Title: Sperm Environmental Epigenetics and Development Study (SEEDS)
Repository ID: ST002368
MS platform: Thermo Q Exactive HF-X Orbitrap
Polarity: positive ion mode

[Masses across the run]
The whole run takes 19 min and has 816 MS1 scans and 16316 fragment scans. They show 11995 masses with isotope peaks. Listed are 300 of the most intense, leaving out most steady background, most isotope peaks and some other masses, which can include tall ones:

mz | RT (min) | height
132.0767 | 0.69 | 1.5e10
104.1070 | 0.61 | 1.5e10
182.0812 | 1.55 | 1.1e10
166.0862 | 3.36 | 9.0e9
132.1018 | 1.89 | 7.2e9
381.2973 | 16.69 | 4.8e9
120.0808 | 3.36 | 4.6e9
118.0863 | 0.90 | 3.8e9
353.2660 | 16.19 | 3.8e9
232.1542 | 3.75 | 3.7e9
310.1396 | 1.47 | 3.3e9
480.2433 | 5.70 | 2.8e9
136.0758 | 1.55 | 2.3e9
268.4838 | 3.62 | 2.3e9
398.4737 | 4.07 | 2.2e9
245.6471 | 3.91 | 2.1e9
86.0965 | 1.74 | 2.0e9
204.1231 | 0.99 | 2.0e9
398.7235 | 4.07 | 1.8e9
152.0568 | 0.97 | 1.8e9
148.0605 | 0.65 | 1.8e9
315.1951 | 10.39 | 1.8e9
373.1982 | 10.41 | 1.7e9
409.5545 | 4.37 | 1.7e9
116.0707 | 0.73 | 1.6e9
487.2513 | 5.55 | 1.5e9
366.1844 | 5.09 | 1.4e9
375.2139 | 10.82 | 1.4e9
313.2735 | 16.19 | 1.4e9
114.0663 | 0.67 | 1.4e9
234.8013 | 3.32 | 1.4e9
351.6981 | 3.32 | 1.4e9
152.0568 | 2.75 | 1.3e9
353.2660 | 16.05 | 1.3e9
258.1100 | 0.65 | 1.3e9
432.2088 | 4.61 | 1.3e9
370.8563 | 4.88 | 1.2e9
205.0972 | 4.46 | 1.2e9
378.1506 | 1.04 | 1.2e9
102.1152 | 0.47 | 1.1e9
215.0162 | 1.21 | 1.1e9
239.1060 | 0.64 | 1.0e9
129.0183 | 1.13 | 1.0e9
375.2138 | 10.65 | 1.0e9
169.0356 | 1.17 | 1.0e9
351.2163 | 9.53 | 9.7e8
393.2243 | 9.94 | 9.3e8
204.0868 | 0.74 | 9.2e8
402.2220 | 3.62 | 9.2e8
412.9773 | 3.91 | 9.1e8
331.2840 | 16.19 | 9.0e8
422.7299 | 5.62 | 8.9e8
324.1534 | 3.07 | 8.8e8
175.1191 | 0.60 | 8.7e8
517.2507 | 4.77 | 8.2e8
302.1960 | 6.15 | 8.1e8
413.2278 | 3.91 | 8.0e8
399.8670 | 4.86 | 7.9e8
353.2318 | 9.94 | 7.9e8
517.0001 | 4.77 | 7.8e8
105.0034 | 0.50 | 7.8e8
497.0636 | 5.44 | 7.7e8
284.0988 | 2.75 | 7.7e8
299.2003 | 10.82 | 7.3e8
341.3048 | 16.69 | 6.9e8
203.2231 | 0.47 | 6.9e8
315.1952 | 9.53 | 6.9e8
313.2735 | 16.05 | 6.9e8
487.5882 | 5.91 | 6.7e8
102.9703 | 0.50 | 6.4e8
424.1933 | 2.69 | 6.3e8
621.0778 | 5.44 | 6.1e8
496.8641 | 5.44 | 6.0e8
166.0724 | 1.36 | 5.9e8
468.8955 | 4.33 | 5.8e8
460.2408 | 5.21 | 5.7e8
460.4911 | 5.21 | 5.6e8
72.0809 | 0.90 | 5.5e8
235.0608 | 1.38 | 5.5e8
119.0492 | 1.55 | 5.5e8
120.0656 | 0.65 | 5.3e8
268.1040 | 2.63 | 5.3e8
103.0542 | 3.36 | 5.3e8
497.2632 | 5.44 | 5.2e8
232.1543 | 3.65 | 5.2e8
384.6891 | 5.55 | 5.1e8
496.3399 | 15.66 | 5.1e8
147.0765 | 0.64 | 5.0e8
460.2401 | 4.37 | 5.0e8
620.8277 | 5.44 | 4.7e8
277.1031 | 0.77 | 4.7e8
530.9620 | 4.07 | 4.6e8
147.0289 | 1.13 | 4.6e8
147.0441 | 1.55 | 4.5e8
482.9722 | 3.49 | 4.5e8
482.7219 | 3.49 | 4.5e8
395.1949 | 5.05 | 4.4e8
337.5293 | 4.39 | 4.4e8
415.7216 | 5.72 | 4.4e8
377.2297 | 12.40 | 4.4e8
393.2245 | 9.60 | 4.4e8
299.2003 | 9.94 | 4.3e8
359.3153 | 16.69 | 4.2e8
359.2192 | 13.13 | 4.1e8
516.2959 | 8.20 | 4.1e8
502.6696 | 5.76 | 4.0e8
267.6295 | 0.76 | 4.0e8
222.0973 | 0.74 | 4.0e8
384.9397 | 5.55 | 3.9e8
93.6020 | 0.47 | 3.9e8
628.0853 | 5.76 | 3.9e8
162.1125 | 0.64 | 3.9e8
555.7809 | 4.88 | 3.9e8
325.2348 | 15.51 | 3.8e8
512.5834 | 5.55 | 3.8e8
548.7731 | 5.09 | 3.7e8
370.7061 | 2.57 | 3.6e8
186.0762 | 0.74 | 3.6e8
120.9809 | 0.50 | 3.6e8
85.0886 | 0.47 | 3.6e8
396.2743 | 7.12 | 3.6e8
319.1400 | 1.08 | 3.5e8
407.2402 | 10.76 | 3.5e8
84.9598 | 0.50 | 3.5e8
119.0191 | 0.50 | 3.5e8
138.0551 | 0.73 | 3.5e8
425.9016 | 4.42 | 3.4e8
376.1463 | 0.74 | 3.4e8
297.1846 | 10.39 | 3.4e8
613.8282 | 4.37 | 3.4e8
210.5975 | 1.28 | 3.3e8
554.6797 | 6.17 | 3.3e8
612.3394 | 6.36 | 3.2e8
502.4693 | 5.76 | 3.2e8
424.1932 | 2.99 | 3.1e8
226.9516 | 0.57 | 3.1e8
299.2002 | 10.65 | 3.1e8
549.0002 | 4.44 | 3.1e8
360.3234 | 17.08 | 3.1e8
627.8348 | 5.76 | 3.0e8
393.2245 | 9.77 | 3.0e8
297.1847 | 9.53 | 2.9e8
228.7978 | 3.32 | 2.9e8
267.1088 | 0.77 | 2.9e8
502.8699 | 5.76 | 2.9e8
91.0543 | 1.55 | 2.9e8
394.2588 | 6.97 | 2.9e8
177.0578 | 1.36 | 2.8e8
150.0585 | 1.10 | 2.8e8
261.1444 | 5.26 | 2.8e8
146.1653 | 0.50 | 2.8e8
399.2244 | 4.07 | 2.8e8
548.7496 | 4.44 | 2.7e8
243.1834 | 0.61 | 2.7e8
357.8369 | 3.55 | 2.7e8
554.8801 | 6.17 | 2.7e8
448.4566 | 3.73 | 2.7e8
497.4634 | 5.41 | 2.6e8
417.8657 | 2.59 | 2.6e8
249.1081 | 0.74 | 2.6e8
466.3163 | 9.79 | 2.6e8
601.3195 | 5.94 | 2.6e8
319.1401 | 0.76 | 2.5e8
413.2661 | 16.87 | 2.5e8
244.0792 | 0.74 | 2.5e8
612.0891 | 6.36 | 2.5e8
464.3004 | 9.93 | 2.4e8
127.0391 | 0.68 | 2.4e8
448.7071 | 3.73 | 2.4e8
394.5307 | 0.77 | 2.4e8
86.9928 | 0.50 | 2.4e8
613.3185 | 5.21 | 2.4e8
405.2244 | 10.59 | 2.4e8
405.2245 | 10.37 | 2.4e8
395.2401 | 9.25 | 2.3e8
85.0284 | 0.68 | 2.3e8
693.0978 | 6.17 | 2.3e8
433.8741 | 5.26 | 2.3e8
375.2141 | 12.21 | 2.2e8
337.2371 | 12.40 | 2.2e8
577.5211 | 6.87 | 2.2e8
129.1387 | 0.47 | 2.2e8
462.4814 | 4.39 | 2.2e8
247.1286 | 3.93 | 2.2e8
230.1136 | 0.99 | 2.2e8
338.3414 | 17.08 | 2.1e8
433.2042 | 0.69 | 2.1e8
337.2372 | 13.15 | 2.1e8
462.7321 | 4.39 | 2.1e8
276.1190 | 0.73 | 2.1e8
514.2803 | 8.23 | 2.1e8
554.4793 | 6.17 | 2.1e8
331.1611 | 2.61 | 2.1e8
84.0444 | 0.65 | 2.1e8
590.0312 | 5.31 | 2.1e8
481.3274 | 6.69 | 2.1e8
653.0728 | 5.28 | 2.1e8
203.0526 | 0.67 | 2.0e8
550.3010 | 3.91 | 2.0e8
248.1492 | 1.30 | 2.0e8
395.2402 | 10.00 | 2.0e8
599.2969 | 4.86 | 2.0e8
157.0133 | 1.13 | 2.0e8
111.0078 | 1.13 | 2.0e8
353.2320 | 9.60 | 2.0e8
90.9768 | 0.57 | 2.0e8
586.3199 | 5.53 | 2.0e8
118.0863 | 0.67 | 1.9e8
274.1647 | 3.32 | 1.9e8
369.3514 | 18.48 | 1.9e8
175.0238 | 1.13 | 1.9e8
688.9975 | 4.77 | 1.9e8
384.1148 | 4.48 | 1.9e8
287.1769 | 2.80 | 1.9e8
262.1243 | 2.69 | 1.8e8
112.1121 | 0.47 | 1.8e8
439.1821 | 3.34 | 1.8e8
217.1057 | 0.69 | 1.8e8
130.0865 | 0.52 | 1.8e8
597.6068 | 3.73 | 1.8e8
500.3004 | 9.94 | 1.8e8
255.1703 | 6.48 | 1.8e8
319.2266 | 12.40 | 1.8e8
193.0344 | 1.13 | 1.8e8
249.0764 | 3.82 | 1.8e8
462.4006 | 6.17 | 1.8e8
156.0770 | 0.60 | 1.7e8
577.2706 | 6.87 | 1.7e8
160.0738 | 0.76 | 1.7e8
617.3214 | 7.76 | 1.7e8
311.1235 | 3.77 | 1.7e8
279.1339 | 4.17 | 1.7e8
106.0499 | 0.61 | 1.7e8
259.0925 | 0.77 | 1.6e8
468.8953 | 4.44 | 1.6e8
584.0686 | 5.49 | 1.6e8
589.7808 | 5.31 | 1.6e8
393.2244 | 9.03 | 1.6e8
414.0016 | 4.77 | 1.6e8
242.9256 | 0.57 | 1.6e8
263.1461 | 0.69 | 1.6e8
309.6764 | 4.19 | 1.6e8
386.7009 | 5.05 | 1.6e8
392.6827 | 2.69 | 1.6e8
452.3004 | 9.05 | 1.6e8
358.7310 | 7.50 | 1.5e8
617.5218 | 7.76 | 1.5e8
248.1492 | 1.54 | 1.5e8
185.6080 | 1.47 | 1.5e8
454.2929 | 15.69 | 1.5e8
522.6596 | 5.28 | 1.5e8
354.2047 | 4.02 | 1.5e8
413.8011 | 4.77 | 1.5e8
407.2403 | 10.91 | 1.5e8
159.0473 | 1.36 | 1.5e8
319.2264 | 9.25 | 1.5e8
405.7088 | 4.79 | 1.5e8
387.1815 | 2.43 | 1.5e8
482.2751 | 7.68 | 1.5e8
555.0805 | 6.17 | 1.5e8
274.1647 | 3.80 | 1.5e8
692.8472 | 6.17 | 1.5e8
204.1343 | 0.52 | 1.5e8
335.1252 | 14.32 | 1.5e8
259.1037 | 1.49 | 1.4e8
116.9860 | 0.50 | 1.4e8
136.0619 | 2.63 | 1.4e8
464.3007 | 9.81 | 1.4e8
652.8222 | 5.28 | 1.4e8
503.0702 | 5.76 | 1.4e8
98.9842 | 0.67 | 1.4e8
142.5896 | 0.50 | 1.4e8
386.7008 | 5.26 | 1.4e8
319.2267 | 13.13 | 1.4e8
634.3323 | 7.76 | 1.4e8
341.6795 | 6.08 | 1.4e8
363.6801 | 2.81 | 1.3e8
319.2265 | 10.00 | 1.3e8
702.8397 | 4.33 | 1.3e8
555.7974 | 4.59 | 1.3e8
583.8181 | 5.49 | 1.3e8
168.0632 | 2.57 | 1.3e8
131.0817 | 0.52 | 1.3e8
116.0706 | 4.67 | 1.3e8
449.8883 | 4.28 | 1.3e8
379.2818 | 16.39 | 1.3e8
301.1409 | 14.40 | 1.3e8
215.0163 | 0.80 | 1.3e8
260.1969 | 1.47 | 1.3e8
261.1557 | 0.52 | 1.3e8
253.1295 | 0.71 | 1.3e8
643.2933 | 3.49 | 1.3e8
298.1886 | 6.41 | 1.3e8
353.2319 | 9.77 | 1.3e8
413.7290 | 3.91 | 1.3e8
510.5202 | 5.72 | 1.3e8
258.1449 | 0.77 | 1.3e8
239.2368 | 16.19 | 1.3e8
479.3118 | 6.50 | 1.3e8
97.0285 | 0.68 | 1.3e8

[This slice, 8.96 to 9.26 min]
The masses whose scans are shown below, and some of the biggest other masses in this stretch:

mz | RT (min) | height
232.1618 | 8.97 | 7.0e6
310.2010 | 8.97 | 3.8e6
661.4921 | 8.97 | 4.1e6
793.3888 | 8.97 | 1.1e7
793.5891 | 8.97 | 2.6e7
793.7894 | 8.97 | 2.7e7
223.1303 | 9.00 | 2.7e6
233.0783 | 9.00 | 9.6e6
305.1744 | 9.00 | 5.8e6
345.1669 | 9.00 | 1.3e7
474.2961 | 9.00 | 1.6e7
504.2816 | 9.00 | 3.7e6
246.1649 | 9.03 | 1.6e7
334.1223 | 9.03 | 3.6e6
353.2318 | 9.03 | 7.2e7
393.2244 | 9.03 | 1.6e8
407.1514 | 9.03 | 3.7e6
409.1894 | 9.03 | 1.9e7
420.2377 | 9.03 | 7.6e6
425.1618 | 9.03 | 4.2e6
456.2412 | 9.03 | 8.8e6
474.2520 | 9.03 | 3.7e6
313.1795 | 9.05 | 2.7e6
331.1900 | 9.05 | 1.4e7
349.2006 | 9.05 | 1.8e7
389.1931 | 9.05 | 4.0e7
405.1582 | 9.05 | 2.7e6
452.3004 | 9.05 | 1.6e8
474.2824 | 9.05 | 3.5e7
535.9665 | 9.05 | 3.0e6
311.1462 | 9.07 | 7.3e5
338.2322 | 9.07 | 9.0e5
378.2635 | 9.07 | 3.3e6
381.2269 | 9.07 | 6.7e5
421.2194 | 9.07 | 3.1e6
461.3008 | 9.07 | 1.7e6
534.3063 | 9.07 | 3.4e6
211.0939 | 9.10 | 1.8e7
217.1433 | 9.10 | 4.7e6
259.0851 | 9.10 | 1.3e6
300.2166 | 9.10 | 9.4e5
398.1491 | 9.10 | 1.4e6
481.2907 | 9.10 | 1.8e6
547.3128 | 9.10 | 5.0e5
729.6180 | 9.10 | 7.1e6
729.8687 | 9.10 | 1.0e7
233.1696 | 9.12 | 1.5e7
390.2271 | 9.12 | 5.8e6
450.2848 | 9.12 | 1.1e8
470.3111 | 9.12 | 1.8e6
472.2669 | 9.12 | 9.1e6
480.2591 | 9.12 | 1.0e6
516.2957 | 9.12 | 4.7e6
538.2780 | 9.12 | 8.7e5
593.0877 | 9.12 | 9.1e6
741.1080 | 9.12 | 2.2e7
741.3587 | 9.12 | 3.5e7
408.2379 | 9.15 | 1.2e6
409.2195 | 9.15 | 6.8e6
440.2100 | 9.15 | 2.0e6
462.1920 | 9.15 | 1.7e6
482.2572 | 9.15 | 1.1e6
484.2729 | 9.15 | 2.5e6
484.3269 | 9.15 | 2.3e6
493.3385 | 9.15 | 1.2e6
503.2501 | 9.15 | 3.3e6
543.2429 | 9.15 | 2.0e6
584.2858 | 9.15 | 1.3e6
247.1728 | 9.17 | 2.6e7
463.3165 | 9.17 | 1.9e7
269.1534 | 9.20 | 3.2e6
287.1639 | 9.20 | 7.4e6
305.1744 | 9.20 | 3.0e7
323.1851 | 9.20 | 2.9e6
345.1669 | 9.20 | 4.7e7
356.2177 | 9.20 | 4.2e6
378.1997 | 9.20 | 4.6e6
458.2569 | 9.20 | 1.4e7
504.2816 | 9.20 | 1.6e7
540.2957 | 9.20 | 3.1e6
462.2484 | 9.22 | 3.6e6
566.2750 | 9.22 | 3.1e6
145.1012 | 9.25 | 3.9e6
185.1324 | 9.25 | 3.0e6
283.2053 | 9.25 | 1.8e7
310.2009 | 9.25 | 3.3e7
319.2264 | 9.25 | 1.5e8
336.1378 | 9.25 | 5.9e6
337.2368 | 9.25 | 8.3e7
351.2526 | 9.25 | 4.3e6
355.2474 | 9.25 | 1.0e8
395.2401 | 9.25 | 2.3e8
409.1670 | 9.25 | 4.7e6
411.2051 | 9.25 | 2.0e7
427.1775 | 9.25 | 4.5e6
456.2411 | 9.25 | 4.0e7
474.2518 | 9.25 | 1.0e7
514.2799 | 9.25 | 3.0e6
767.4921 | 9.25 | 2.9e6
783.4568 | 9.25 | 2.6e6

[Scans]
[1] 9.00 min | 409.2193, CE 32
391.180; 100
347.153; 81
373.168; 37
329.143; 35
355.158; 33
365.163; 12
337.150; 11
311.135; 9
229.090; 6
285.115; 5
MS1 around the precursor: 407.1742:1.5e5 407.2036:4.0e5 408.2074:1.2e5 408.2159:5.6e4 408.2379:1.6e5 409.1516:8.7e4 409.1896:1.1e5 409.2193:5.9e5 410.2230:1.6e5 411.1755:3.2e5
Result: Ion formula probably C20H34NaO7+. Another ion of the same compound would help confirm this. Much of the strong signal is not assigned to this ion.

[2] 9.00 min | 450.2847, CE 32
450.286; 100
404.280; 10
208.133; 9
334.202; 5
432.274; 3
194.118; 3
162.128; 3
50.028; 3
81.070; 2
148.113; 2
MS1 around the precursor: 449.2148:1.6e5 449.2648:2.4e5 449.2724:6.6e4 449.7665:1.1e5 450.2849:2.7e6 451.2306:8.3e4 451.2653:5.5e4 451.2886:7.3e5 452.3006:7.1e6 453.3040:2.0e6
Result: The ion is C25H40NO6+. (p = 0.96).
Assigned peaks:
81.070 C6H9+
148.113 C10H14N+
162.128 C11H16N+
194.118 C11H16NO2+
208.133 C12H18NO2+
334.202 C19H28NO4+
404.280 C24H38NO4+
432.274 C25H38NO5+
450.286 C25H40NO6+ (precursor)

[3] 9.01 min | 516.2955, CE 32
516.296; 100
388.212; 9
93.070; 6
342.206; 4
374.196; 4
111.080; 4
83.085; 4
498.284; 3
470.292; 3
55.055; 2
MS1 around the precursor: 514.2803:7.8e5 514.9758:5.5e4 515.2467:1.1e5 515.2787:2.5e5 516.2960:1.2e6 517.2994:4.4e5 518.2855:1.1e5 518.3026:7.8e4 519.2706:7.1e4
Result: The ion is C29H42NO7+. (p = 0.97).
Assigned peaks:
55.055 C4H7+
83.085 C6H11+
93.070 C7H9+
111.080 C7H11O+
342.206 C21H28NO3+
374.196 C21H28NO5+
388.212 C22H30NO5+
470.292 C28H40NO5+
498.284 C29H40NO6+
516.296 C29H42NO7+ (precursor)

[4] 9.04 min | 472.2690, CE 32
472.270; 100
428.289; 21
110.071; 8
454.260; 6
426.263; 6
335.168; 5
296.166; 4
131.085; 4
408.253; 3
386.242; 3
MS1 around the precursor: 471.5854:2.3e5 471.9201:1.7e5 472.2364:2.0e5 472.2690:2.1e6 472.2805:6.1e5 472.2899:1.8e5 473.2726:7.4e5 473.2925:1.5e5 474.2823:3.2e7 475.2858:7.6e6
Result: Ion formula probably C27H38NO6+.

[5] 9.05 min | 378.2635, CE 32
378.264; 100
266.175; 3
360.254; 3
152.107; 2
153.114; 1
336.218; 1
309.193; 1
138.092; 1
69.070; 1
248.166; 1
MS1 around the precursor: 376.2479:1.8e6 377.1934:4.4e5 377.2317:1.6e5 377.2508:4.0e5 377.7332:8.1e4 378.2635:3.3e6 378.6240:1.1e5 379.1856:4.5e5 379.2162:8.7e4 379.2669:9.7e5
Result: The ion is C22H36NO4+. (p = 0.99).
Assigned peaks:
69.070 C5H9+
138.092 C8H12NO+
152.107 C9H14NO+
266.175 C15H24NO3+
309.193 C17H27NO4+•
336.218 C19H30NO4+
360.254 C22H34NO3+
378.264 C22H36NO4+ (precursor)

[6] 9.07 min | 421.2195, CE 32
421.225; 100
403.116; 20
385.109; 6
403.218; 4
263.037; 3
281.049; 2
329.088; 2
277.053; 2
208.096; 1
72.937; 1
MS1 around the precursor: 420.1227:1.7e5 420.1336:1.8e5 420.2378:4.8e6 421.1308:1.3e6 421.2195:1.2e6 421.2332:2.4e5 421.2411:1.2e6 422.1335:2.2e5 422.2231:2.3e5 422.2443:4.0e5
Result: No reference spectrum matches. Formula: undetermined. The spectrum may be mixed.

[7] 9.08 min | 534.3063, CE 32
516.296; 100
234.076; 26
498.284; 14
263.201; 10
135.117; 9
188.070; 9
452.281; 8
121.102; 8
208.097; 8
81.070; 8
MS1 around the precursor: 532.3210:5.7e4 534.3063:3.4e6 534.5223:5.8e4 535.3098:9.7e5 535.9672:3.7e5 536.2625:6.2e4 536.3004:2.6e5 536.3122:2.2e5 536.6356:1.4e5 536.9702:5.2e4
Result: C29H44NO8+; most likely C29H43NO8 as [M+H]+. No structure assigned. (p = 0.80).
Assigned peaks:
81.070 C6H9+
121.102 C9H13+
135.117 C10H15+
188.070 C11H10NO2+
208.097 C11H14NO3+
234.076 C12H12NO4+
263.201 C17H27O2+
452.281 C28H38NO4+
498.284 C29H40NO6+
516.296 C29H42NO7+

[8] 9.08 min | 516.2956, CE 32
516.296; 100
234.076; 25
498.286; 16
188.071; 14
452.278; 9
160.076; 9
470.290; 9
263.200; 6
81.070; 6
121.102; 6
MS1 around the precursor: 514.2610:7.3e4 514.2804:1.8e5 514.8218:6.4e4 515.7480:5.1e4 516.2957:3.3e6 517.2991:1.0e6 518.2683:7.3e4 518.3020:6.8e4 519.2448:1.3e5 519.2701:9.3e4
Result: The ion is C29H42NO7+. (p = 0.99).
Assigned peaks:
81.070 C6H9+
121.102 C9H13+
160.076 C10H10NO+
188.071 C11H10NO2+
234.076 C12H12NO4+
263.200 C17H27O2+
452.278 C25H40O7+•
470.290 C28H40NO5+
498.286 C29H40NO6+
516.296 C29H42NO7+ (precursor)

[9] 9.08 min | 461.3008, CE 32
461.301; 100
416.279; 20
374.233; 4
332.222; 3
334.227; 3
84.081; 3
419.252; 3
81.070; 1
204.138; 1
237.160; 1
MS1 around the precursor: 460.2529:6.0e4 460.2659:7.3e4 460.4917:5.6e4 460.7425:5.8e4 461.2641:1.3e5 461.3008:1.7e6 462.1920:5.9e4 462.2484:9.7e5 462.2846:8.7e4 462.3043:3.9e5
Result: Ion formula probably C26H41N2O5+. (p = 0.61).
Assigned peaks:
81.070 C6H9+
84.081 C5H10N+
204.138 C13H18NO+
237.160 C13H21N2O2+
332.222 C20H30NO3+
334.227 C19H30N2O3+•
374.233 C22H32NO4+
416.279 C25H38NO4+
461.301 C26H41N2O5+ (precursor)

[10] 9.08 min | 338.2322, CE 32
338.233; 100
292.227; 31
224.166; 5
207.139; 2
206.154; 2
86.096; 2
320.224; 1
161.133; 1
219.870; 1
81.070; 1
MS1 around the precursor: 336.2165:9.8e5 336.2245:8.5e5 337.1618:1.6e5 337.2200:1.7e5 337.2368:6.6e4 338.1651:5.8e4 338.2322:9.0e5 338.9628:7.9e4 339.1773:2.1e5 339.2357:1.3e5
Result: C19H32NO4+; most likely C19H31NO4 as [M+H]+. No structure assigned. (p = 0.79).
Assigned peaks:
86.096 C5H12N+
161.133 C12H17+
206.154 C13H20NO+
207.139 C13H19O2+
292.227 C18H30NO2+
338.233 C19H32NO4+ (precursor)

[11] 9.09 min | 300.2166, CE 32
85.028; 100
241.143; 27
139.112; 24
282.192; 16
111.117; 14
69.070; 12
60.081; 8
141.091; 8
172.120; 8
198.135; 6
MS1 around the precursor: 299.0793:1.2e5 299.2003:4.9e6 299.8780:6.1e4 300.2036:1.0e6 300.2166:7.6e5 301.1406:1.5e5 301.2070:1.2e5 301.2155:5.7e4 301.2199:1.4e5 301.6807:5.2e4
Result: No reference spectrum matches. Tentative formulas, best first: C16H30NO4+ 0.46. Small ions: 141.091 C8H13O2+, 139.112 C9H15O+, 111.117 C8H15+, 85.028 C4H5O2+, 69.070 C5H9+, 60.081 C3H10N+. The spectrum may be mixed.

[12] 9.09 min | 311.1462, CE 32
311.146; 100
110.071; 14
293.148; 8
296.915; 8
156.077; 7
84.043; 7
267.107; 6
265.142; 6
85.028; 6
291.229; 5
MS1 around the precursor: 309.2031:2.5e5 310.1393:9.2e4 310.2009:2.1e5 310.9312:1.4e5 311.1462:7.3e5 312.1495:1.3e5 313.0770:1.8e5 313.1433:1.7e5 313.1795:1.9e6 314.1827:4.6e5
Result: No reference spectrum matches. Formula: undetermined. Small ions: 156.077 C6H10N3O2+, 110.071 C5H8N3+.

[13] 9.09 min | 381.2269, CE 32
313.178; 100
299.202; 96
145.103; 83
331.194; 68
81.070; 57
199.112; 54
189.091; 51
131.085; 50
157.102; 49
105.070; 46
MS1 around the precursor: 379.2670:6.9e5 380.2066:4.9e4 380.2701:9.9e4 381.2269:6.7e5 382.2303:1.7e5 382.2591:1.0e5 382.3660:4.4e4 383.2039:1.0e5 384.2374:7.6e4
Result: Ion formula probably C21H33O6+. (p = 0.59).
Assigned peaks:
81.070 C6H9+
105.070 C8H9+
131.085 C10H11+
157.102 C12H13+
189.091 C12H13O2+
199.112 C14H15O+
299.202 C20H27O2+

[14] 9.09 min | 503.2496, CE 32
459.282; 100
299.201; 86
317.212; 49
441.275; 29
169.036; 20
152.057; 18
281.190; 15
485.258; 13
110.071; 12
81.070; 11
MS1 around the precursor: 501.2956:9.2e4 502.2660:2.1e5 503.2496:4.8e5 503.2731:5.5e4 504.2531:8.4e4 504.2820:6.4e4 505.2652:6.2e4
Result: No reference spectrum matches. Formula: undetermined. Small ions: 110.071 C5H8N3+, 81.070 C6H9+.

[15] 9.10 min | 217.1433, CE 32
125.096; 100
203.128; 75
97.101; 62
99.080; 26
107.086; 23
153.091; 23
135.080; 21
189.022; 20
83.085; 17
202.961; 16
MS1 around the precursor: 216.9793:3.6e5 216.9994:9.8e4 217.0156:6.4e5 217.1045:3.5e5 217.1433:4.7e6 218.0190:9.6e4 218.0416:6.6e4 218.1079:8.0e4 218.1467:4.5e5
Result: [M+H]+ of C11H20O4; best candidate, uncertain: Dimethyl azelate, COC(=O)CCCCCCCC(=O)OC. (p = 0.60).
Ranked candidates for C11H20O4 [M+H]+:
Dimethyl azelate, COC(=O)CCCCCCCC(=O)OC 60%
10-Methoxy-10-oxodecanoic acid, COC(=O)CCCCCCCCC(=O)O 4%
not listed 36%
Assigned peaks:
83.085 C6H11+
97.101 C7H13+
99.080 C6H11O+
107.086 C8H11+
125.096 C8H13O+
135.080 C9H11O+
153.091 C9H13O2+
203.128 C10H19O4+

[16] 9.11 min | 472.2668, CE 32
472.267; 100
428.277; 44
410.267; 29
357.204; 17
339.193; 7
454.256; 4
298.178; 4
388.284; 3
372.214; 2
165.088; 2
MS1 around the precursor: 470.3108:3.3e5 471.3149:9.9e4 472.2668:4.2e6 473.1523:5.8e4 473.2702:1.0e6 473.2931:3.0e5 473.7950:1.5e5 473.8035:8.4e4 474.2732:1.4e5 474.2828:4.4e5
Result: The ion is C25H39NNaO6+. Another ion of the same compound would help confirm this. (p = 0.94).
Assigned peaks:
165.088 C8H14NaO2+
298.178 C17H25NNaO2+
339.193 C20H28NaO3+
357.204 C20H30NaO4+
372.214 C20H31NNaO4+
388.284 C24H38NO3+
410.267 C24H37NNaO3+
428.277 C24H39NNaO4+
454.256 C25H37NNaO5+
472.267 C25H39NNaO6+ (precursor)

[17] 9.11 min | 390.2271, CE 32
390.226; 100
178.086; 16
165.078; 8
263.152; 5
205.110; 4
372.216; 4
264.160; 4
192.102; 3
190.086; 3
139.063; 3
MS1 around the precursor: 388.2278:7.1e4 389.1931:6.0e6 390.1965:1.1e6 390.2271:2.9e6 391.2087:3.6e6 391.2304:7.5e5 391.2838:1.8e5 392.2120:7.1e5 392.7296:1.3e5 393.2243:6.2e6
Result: The ion is C22H32NO5+. (p = 0.95).
Assigned peaks:
139.063 C7H9NO2+•
165.078 C9H11NO2+•
178.086 C10H12NO2+
190.086 C11H12NO2+
192.102 C11H14NO2+
205.110 C12H15NO2+•
263.152 C15H21NO3+•
264.160 C15H22NO3+
372.216 C22H30NO4+
390.226 C22H32NO5+ (precursor)

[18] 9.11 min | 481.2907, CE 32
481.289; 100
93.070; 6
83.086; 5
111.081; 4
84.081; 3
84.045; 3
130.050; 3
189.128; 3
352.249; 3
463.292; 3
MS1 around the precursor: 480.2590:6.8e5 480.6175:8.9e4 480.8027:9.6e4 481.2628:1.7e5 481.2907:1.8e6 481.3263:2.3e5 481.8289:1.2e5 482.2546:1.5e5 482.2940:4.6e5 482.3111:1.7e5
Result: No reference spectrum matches. Tentative formulas, best first: C25H41N2O7+ 0.82. The first would be C25H40N2O7 as [M+H]+. Under C25H41N2O7+: assigned product ions: 352.249 C20H34NO4+, 189.128 C13H17O+, 130.050 C5H8NO3+, 111.081 C7H11O+, 93.070 C7H9+, 84.081 C5H10N+, 84.045 C4H6NO+, 83.086 C6H11+. Losses from the precursor: C5H7NO3 to 352.249.

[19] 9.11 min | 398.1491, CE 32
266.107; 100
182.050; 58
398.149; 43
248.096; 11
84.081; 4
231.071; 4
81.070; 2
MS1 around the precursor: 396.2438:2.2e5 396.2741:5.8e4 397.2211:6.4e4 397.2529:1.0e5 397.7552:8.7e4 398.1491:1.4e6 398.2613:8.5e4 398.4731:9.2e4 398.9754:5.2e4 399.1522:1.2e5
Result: Likely 2-Methylthioribosyl-trans-zeatin, CSc1nc(NCC=C(C)CO)c2ncn(C3OC(CO)C(O)C3O)c2n1 (C16H23N5O5S, [M+H]+). (p = 0.71).
Ranked candidates for C16H23N5O5S [M+H]+:
2-Methylthioribosyl-trans-zeatin, CSc1nc(NCC=C(C)CO)c2ncn(C3OC(CO)C(O)C3O)c2n1 71%
not listed 29%
Assigned peaks:
84.081 C5H10N+
182.050 C6H8N5S+
266.107 C11H16N5OS+ (*n1cnc2c(NCC=C(C)CO)nc(SC)nc21)
398.149 C16H24N5O5S+ (precursor)

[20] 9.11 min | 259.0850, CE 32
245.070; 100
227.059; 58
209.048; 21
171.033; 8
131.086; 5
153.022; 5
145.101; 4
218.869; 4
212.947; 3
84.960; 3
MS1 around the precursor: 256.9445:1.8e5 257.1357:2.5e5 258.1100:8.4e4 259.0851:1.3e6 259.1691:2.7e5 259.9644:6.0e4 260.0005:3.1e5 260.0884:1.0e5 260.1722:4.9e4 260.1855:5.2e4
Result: Likely metal adduct ion. (p = 0.89)

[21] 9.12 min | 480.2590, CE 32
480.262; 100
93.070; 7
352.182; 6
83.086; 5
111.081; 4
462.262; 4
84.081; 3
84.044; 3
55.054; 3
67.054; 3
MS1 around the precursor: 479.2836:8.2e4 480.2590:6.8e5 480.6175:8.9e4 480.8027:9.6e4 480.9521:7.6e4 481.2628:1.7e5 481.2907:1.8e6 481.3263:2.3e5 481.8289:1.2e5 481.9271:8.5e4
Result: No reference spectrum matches. Formula: undetermined. Small ions: 111.081 C7H11O+, 93.070 C7H9+, 84.081 C5H10N+, 84.044 C4H6NO+, 83.086 C6H11+, 67.054 C5H7+, 55.054 C4H7+.

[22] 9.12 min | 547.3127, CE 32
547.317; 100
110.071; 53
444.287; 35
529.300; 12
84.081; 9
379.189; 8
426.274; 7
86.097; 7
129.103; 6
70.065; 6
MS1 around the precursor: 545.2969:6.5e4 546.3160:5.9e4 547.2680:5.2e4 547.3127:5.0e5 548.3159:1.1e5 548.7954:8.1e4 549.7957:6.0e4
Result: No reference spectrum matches. Formula: undetermined. Small ions: 129.103 C6H13N2O+, 110.071 C5H8N3+, 86.097 C5H12N+, 84.081 C5H10N+, 70.065 C4H8N+.

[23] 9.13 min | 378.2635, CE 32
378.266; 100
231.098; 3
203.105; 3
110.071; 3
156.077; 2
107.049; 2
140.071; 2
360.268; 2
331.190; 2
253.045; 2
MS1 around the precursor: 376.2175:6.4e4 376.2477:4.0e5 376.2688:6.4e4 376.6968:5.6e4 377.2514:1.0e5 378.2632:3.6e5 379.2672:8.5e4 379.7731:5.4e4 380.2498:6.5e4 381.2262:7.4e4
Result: The ion is C22H36NO4+. A better scan would help confirm this.

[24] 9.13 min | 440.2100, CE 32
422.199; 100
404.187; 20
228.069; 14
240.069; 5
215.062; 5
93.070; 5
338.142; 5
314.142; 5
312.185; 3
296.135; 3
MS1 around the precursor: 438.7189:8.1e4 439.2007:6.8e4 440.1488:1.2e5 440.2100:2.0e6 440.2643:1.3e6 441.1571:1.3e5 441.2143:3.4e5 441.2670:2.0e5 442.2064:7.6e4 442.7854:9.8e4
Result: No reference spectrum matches. Formula: undetermined. Losses from the precursor: H2O to 422.199. Small ions: 93.070 C7H9+.

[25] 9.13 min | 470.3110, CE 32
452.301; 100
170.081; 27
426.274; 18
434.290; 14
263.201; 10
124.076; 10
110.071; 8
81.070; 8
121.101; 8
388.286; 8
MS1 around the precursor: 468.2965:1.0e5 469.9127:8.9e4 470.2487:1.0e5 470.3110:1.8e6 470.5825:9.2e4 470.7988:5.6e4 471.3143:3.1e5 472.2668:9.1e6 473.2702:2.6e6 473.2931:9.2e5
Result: C25H44NO7+; most likely C25H43NO7 as [M+H]+. No structure assigned. (p = 0.81).
Assigned peaks:
81.070 C6H9+
121.101 C9H13+
124.076 C7H10NO+
170.081 C8H12NO3+
263.201 C17H27O2+
388.286 C24H38NO3+
434.290 C25H40NO5+
452.301 C25H42NO6+

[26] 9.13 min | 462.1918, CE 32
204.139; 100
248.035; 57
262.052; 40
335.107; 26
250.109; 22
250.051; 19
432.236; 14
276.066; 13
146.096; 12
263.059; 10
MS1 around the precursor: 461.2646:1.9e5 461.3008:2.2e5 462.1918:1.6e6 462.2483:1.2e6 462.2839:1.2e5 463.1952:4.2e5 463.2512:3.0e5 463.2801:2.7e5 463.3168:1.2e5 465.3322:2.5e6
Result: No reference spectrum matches. Formula: undetermined. Small ions: 146.096 C10H12N+.

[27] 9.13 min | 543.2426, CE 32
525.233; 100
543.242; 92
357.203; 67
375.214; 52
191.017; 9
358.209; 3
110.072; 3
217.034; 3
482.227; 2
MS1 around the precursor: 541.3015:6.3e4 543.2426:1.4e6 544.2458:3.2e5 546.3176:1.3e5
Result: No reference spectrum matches. Tentative formulas, best first: C25H36N4NaO8+ 0.62. The first would be C25H36N4O8 as [M+Na]+. Under C25H36N4NaO8+: assigned ions: 525.233 C25H34N4NaO7+, 191.017 C4H8NaO7+. Losses from the precursor: H2O to 525.233.

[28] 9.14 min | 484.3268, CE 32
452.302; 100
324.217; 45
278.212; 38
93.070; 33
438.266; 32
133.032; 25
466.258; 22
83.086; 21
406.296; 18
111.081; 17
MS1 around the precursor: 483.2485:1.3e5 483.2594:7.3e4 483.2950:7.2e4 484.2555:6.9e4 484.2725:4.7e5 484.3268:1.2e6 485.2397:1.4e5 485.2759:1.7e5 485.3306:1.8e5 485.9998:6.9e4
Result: Ion formula probably C26H46NO7+. (p = 0.59).
Assigned peaks:
83.086 C6H11+
93.070 C7H9+
111.081 C7H11O+
278.212 C17H28NO2+
324.217 C18H30NO4+
406.296 C24H40NO4+
452.302 C25H42NO6+

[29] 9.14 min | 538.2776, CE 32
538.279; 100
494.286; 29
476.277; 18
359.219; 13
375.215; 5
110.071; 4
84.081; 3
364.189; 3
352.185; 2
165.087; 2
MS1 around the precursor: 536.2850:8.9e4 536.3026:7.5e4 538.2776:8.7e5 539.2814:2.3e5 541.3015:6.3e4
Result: The ion is C29H41NNaO7+. Another ion of the same compound would help confirm this. (p = 0.97).
Assigned peaks:
84.081 C5H10N+
359.219 C20H32NaO4+
364.189 C21H27NNaO3+
375.215 C20H32NaO5+
476.277 C28H39NNaO4+
538.279 C29H41NNaO7+ (precursor)

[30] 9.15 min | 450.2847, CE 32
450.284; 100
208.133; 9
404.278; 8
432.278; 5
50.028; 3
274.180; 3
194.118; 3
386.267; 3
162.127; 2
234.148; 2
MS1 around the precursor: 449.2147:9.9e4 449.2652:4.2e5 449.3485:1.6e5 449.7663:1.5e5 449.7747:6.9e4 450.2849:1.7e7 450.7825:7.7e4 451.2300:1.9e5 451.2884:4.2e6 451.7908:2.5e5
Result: The ion is C25H40NO6+. (p = 0.96).
Assigned peaks:
162.127 C11H16N+
194.118 C11H16NO2+
208.133 C12H18NO2+
234.148 C14H20NO2+
274.180 C17H24NO2+
450.284 C25H40NO6+ (precursor)

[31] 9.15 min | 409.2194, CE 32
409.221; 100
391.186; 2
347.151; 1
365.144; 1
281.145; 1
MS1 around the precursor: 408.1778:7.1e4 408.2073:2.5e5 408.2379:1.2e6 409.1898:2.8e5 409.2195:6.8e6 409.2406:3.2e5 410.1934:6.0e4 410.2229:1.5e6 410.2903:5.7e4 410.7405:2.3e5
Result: Ion formula probably C20H34NaO7+. Another ion of the same compound would help confirm this.

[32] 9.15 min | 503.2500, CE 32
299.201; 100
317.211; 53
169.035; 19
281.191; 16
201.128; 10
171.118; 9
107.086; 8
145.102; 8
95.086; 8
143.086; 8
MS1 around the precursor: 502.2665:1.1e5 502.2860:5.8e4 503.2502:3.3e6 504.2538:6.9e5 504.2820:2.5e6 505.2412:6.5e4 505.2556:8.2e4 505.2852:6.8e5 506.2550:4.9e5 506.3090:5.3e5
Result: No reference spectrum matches. Tentative formulas, best first: C25H35N4O7+ 0.15. Small ions: 145.102 C11H13+, 143.086 C11H11+, 107.086 C8H11+, 95.086 C7H11+.

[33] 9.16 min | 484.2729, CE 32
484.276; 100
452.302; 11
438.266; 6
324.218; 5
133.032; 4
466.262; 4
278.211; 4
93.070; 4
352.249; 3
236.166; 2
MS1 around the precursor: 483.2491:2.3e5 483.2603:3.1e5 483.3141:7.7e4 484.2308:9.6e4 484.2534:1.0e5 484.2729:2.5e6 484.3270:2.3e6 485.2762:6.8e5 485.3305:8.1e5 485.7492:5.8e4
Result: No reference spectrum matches. Tentative formulas, best first: C25H42NO6S+ 0.95. Under C25H42NO6S+: fragment formulas: 466.262 C25H40NO5S+, 452.302 C25H42NO6+, 438.266 C24H40NO4S+, 352.249 C20H34NO4+, 324.218 C18H30NO4+, 278.211 C17H28NO2+, 236.166 C14H22NO2+, 133.032 C5H9O2S+, 93.070 C7H9+. Losses from the precursor: H2O to 466.262. The spectrum may be mixed.

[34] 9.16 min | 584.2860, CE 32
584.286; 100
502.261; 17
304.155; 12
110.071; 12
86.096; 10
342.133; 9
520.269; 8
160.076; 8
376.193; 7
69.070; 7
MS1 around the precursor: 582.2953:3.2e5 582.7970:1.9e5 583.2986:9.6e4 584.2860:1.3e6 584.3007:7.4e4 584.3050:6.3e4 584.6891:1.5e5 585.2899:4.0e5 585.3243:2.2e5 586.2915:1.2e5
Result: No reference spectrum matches. Formula: undetermined. Losses from the precursor: CH2O2 + H2O to 520.269. Small ions: 110.071 C5H8N3+, 86.096 C5H12N+, 69.070 C5H9+.

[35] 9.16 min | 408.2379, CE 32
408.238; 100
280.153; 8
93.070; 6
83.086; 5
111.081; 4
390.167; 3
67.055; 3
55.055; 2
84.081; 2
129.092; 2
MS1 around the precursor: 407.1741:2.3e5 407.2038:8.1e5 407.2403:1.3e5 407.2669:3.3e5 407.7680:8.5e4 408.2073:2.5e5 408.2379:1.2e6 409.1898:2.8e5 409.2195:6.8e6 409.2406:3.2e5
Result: Ion formula probably C22H34NO6+. (p = 0.61).
Assigned peaks:
55.055 C4H7+
67.055 C5H7+
83.086 C6H11+
84.081 C5H10N+
93.070 C7H9+
111.081 C7H11O+
129.092 C7H13O2+
408.238 C22H34NO6+ (precursor)

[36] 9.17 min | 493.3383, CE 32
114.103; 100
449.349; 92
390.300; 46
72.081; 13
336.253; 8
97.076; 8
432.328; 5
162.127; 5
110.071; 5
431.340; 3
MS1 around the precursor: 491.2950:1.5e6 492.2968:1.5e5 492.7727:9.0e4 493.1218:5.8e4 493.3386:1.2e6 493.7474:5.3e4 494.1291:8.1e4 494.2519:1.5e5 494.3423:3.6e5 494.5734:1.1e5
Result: Ion formula probably C26H45N4O5+. (p = 0.58).
Assigned peaks:
72.081 C4H10N+
97.076 C5H9N2+
110.071 C5H8N3+
114.103 C5H12N3+
162.127 C11H16N+
336.253 C20H34NO3+
390.300 C24H40NO3+
449.349 C25H45N4O3+

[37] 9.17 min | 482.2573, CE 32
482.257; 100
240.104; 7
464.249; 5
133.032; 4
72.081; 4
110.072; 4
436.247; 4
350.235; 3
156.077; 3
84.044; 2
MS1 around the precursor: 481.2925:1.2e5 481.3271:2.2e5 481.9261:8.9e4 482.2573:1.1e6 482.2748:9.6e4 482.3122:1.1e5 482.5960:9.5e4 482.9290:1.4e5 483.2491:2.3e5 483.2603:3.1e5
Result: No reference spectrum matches. Formula: undetermined. Small ions: 110.072 C5H8N3+, 84.044 C4H6NO+, 72.081 C4H10N+.

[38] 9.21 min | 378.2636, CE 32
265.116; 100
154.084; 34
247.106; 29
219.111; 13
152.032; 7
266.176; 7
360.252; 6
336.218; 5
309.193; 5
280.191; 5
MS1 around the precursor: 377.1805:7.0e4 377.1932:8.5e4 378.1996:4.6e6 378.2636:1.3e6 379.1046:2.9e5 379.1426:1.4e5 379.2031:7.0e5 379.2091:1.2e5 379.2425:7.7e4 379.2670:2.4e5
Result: The ion is C22H36NO4+. A better scan would help confirm this. The spectrum may be mixed.

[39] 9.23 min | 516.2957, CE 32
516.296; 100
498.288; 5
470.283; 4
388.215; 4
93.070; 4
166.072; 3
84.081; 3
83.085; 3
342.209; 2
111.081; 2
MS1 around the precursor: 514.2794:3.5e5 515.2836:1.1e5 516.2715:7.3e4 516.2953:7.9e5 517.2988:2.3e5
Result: The ion is C29H42NO7+. A better scan would help confirm this. (p = 0.95).
Assigned peaks:
83.085 C6H11+
84.081 C5H10N+
93.070 C7H9+
111.081 C7H11O+
166.072 C5H12NO5+
516.296 C29H42NO7+ (precursor)

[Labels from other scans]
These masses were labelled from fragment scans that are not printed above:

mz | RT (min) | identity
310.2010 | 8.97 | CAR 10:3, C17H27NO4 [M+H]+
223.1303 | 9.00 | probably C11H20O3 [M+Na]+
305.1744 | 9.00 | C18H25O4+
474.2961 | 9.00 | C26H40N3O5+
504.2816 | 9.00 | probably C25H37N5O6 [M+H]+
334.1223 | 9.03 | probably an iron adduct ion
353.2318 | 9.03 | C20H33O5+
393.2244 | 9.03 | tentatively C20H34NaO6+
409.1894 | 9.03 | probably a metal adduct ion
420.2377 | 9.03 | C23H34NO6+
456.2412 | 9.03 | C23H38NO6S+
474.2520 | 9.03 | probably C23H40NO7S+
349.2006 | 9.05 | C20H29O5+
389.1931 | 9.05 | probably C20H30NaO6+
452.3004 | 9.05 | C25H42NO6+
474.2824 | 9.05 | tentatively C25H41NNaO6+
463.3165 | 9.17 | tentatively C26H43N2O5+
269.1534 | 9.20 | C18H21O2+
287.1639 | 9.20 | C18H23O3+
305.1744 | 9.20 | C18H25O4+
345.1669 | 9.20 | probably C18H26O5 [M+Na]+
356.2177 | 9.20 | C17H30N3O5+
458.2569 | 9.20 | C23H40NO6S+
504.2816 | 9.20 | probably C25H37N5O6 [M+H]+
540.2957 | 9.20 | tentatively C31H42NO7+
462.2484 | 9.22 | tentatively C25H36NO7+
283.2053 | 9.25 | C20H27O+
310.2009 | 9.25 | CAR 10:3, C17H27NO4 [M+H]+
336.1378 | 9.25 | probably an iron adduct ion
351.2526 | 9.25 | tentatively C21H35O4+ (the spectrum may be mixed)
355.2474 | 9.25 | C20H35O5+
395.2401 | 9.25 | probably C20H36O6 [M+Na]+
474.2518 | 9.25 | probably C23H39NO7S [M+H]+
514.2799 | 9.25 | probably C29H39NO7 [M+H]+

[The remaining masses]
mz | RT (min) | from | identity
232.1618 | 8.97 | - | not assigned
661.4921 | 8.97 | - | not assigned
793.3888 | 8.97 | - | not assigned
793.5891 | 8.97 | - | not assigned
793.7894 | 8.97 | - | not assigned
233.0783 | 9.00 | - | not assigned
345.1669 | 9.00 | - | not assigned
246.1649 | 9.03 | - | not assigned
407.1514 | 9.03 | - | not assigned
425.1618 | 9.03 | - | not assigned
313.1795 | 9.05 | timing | probably [M+H-2H2O]+ of the molecule that gives 349.2006 (C20H28O5)
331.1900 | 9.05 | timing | probably [M+H-H2O]+ of the molecule that gives 349.2006 (C20H28O5)
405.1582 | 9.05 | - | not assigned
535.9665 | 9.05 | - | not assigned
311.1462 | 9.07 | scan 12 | not assigned
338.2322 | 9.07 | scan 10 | probably C19H31NO4 [M+H]+
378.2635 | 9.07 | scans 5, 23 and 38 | C22H36NO4+
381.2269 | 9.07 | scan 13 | tentatively C21H33O6+
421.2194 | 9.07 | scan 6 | not assigned
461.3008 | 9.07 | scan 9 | tentatively C26H41N2O5+
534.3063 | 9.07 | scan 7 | probably C29H43NO8 [M+H]+
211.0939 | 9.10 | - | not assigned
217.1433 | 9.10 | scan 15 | tentatively Dimethyl azelate, C11H20O4 [M+H]+
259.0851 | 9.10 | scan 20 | probably a metal adduct ion
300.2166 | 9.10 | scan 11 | not assigned
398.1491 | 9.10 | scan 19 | likely 2-Methylthioribosyl-trans-zeatin, C16H23N5O5S [M+H]+
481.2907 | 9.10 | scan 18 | not assigned
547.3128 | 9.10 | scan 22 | not assigned
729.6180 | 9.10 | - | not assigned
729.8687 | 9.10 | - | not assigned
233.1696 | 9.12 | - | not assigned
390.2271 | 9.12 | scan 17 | C22H32NO5+
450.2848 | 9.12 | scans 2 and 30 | C25H40NO6+
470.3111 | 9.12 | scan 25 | probably C25H43NO7 [M+H]+
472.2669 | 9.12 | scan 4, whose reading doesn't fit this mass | not assigned
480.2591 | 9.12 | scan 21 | not assigned
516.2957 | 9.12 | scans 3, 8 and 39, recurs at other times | C29H42NO7+ (perhaps background, or a peak's tail)
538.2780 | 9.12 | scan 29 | probably C29H41NNaO7+
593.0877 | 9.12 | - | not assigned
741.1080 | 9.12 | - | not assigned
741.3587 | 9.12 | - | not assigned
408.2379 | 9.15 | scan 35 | tentatively C22H34NO6+
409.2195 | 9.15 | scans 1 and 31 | tentatively C20H34NaO7+ (the spectrum may be mixed)
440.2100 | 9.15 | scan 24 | not assigned
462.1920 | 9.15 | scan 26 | not assigned
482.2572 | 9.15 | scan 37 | not assigned
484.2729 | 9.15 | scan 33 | not assigned
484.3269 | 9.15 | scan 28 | tentatively C26H46NO7+
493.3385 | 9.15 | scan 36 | tentatively C26H45N4O5+
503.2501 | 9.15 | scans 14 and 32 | not assigned
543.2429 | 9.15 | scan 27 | not assigned
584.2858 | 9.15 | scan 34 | not assigned
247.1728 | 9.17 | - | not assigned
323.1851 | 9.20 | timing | probably [M+H]+ of the molecule that gives 345.1669 (C18H26O5)
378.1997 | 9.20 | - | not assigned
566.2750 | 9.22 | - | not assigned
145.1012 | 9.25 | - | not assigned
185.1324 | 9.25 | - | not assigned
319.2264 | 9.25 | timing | probably [M+H-2H2O]+ of the molecule that gives 355.2474 (C20H34O5)
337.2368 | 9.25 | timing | probably [M+H-H2O]+ of the molecule that gives 355.2474 (C20H34O5)
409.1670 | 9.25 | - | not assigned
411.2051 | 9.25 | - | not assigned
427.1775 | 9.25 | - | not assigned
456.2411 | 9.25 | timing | probably [M+H-H2O]+ of the molecule that gives 474.2518 (C23H39NO7S)
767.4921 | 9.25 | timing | probably [2M+Na]+ of the molecule that gives 395.2401 (C20H36O6)
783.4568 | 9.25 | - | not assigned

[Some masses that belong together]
- At 9.05 min, 3 masses probably come from one molecule, C20H28O5: 349.2006 [M+H]+, 331.1900 [M+H-H2O]+ and 313.1795 [M+H-2H2O]+.
- At 9.20 min, 2 masses probably come from one molecule, C18H26O5: 345.1669 [M+Na]+ and 323.1851 [M+H]+.
- At 9.25 min, 2 masses probably come from one molecule, C20H36O6: 395.2401 [M+Na]+ and 767.4921 [2M+Na]+.
- At 9.25 min, 2 masses probably come from one molecule, C23H39NO7S: 474.2518 [M+H]+ and 456.2411 [M+H-H2O]+.
- At 9.25 min, 3 masses probably come from one molecule, C20H34O5: 355.2474 [M+H]+, 337.2368 [M+H-H2O]+ and 319.2264 [M+H-2H2O]+.